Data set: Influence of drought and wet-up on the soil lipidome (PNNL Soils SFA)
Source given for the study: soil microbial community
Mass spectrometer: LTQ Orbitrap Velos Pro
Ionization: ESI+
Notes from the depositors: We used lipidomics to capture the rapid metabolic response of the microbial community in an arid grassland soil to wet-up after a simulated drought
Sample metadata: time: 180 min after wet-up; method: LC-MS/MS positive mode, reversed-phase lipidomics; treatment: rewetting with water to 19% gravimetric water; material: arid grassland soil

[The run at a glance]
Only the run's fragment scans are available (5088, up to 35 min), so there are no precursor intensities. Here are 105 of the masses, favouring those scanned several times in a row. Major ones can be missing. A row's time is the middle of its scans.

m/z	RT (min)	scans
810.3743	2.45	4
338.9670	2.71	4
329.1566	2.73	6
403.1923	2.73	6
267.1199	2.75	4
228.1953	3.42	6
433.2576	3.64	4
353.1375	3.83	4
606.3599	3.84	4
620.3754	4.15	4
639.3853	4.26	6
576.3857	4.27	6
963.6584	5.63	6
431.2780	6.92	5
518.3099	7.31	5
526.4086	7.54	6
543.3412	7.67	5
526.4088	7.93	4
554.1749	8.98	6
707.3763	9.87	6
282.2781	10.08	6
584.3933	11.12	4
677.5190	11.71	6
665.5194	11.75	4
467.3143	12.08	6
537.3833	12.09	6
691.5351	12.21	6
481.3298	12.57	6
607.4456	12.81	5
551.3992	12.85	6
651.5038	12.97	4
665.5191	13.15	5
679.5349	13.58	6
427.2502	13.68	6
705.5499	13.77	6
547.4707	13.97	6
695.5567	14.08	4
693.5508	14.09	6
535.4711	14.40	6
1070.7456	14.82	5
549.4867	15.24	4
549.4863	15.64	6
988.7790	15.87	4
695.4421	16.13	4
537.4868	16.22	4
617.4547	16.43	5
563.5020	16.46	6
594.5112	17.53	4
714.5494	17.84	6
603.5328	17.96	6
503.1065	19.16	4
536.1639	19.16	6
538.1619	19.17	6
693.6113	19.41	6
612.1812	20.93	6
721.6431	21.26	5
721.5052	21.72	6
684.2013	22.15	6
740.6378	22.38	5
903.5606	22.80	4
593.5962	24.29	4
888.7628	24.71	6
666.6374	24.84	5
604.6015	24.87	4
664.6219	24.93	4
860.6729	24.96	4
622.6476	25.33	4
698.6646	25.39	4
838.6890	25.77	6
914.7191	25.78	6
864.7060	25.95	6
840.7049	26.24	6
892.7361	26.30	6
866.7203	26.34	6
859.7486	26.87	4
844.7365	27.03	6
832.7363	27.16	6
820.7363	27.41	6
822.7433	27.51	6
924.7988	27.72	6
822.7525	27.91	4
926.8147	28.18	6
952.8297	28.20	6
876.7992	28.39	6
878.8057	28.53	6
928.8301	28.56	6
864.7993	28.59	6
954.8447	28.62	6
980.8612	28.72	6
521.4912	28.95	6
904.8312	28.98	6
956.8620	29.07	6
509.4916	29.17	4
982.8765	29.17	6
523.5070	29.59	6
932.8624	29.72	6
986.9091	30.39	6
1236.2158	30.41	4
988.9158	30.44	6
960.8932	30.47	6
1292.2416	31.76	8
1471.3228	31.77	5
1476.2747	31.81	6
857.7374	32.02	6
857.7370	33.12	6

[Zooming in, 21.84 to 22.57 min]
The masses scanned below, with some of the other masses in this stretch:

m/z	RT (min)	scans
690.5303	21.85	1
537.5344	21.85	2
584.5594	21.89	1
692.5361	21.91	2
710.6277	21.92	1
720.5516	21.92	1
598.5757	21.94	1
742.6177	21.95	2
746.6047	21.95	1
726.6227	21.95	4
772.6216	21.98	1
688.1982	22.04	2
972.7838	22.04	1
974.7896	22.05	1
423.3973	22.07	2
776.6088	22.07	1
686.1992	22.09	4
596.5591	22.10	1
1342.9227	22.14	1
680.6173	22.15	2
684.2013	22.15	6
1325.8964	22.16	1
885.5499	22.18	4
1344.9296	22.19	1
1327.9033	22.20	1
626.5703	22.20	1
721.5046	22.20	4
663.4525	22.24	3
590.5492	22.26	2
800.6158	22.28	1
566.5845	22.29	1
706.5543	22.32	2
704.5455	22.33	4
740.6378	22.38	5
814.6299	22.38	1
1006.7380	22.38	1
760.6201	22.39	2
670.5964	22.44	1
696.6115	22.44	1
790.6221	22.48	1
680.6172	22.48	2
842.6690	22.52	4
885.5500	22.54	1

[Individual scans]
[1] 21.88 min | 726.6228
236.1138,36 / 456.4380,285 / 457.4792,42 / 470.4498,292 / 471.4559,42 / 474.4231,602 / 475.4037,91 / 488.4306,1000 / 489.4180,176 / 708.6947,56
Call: Composition C43H84NO7+; not identified further. A better scan would help confirm this.

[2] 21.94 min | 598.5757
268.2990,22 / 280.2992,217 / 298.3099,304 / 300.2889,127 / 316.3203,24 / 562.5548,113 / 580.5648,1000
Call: Tentatively the lipid Cer 37:0;O3 (C37H75NO4, [M+H]+). Estimated probability 0.60.
Peak formulas, by exact mass:
  580.5648: C37H74NO3+ (loss of H2O)
  562.5548: C37H72NO2+ (loss of 2 H2O)
  300.2889: C18H38NO2+
  298.3099: C19H40NO+
  280.2992: C19H38N+

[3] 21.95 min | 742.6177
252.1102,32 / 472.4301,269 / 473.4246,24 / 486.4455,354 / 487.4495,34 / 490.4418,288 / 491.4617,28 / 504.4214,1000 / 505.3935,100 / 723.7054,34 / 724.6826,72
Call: Composition C43H84NO8+; not identified further. A better scan would help confirm this.

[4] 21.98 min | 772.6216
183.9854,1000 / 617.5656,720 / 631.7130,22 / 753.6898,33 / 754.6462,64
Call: Best ion formula, uncertain: C44H87NO7P+. A better scan would help confirm this. Much of the strong signal is not assigned to this ion.

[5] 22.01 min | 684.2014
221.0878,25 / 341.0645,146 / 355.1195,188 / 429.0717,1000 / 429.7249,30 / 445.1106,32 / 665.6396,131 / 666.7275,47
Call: Likely siloxane background ion. A better scan would help confirm this. Estimated probability 0.93.

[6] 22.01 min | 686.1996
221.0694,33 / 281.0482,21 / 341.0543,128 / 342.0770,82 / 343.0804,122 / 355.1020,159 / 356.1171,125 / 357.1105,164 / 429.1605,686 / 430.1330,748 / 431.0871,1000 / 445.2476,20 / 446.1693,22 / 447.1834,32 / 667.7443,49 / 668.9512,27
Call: Likely siloxane background ion. A better scan would help confirm this. Estimated probability 0.93.

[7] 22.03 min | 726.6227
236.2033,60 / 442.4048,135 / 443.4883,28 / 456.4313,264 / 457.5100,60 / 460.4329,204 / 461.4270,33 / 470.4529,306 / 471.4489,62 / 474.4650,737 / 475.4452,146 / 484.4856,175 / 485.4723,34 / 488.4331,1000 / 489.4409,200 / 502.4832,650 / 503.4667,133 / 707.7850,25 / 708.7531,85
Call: Composition C43H84NO7+; not identified further. A better scan would help confirm this.

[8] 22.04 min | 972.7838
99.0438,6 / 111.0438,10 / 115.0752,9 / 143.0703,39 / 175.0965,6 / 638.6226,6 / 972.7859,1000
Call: Fragments with one fitting formula: 143.0703 C7H11O3+, 115.0752 C6H11O2+, 111.0438 C6H7O2+, 99.0438 C5H7O2+.

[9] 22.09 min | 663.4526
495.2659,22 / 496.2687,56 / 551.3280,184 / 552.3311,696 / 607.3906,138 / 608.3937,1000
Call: Likely formula C42H63O4P ([M+H]+, ion C42H64O4P+).

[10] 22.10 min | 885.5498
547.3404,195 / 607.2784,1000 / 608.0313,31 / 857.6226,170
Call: [M+H]+ of C55H72N4O6; a weak lead is Pheophytin-b, C=Cc1c(C)c2cc3nc(c4c5[nH]c(cc6nc(cc1[nH]2)C(C=O)=C6CC)c(C)c5C(=O)C4C(=O)OC)C(CCC(=O)OCC=C(C)CCCC(C)CCCC(C)CCCC(C)C)C3C or something close to it. Estimated probability 0.61. Likely class: Tetrapyrroles and derivatives. A better scan would help confirm this.
Peak formulas, by exact mass:
  607.2784: C37H39N2O6+

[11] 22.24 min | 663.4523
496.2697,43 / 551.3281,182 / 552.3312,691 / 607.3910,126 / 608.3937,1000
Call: Likely formula C42H63O4P ([M+H]+, ion C42H64O4P+).

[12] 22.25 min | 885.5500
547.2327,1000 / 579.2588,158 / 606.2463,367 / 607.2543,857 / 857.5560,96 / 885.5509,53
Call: [M+H]+ of C55H72N4O6; a weak lead is Pheophytin-b, C=Cc1c(C)c2cc3nc(c4c5[nH]c(cc6nc(cc1[nH]2)C(C=O)=C6CC)c(C)c5C(=O)C4C(=O)OC)C(CCC(=O)OCC=C(C)CCCC(C)CCCC(C)CCCC(C)C)C3C or something close to it. Estimated probability 0.67. Likely class: Tetrapyrroles and derivatives.
Peak formulas, by exact mass:
  885.5509: C55H73N4O6+ precursor
  857.5560: C54H73N4O5+ (loss of CO)
  607.2543: C35H35N4O6+
  606.2463: C35H34N4O6+•
  579.2588: C34H35N4O5+
  547.2327: C33H31N4O4+

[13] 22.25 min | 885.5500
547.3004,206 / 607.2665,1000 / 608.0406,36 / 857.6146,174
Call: [M+H]+ of C55H72N4O6; a weak lead is Pheophytin-b, C=Cc1c(C)c2cc3nc(c4c5[nH]c(cc6nc(cc1[nH]2)C(C=O)=C6CC)c(C)c5C(=O)C4C(=O)OC)C(CCC(=O)OCC=C(C)CCCC(C)CCCC(C)CCCC(C)C)C3C or something close to it. Estimated probability 0.61. Likely class: Tetrapyrroles and derivatives. A better scan would help confirm this.
Peak formulas, by exact mass:
  607.2665: C36H37N3O6+•

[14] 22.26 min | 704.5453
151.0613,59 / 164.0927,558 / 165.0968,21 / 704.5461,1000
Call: Fragments with one fitting formula: 164.0927 C7H10N5+, 151.0613 C6H7N4O+.

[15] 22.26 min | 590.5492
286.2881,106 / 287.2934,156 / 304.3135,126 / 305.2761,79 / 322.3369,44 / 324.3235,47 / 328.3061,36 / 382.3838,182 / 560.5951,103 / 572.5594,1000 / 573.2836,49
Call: Composition C38H72NO3+; not identified further. A better scan would help confirm this. Much of the strong signal is not assigned to this ion.

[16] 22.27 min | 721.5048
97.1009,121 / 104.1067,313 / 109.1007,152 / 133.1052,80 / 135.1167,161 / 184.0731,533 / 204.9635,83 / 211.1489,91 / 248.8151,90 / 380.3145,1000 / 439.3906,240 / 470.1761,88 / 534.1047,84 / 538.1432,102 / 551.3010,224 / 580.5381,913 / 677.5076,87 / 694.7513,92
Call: Fragments with one fitting formula: 135.1167 C10H15+, 109.1007 C8H13+, 104.1067 C5H14NO+, 97.1009 C7H13+. Often a marker: 104.1067 (choline); isomers are possible.

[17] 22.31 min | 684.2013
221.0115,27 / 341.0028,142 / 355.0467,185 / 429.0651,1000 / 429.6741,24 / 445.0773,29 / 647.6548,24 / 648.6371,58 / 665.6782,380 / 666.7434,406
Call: Likely siloxane background ion. A better scan would help confirm this. Estimated probability 0.93.

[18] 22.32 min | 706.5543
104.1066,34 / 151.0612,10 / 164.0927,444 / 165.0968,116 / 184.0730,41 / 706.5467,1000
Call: Fragments with one fitting formula: 164.0927 C7H10N5+, 104.1066 C5H14NO+.

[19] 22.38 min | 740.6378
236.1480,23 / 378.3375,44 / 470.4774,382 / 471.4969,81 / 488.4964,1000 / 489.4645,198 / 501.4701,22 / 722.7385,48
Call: Composition C44H86NO7+; not identified further. A better scan would help confirm this.

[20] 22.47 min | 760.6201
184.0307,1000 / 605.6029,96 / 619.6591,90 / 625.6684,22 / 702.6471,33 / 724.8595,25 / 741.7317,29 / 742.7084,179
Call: Best ion formula, uncertain: C43H87NO7P+. A better scan would help confirm this. Estimated probability 0.74.

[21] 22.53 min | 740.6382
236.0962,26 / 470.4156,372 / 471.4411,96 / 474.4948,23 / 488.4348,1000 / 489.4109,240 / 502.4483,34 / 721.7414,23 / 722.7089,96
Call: Composition C44H86NO7+; not identified further. A better scan would help confirm this.

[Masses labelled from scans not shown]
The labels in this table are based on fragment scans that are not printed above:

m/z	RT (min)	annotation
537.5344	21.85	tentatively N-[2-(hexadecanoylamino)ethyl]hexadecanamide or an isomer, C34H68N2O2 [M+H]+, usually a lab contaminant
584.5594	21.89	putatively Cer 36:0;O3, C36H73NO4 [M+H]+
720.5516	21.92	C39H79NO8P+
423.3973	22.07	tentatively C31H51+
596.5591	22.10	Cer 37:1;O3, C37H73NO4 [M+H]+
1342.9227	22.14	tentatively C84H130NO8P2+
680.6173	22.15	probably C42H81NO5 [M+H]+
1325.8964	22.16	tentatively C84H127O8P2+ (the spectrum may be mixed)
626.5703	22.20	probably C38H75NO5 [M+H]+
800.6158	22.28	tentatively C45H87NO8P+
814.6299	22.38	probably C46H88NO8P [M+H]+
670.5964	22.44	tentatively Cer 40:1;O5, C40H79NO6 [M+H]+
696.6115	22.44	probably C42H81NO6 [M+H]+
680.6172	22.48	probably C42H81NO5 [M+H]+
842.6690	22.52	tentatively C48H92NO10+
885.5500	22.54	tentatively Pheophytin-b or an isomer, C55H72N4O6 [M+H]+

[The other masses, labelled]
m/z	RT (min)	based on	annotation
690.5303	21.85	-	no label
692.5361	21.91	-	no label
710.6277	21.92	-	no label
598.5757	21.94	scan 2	tentatively Cer 37:0;O3, C37H75NO4 [M+H]+
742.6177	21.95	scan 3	probably C43H84NO8+
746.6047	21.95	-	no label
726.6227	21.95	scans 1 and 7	probably C43H84NO7+
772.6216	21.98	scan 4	tentatively C44H87NO7P+ (the spectrum may be mixed)
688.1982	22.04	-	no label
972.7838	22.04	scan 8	no label
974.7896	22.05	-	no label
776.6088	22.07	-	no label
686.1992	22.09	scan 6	probably a siloxane background ion
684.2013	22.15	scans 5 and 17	probably a siloxane background ion
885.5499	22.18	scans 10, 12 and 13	tentatively Pheophytin-b or an isomer, C55H72N4O6 [M+H]+
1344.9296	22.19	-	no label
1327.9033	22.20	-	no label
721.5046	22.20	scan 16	no label
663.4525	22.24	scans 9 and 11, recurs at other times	probably C42H63O4P [M+H]+ (perhaps background, or a peak's tail)
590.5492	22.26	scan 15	probably C38H72NO3+ (the spectrum may be mixed)
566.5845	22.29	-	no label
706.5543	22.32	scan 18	no label
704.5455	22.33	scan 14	no label
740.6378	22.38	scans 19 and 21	probably C44H86NO7+
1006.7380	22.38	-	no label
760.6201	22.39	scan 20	tentatively C43H87NO7P+
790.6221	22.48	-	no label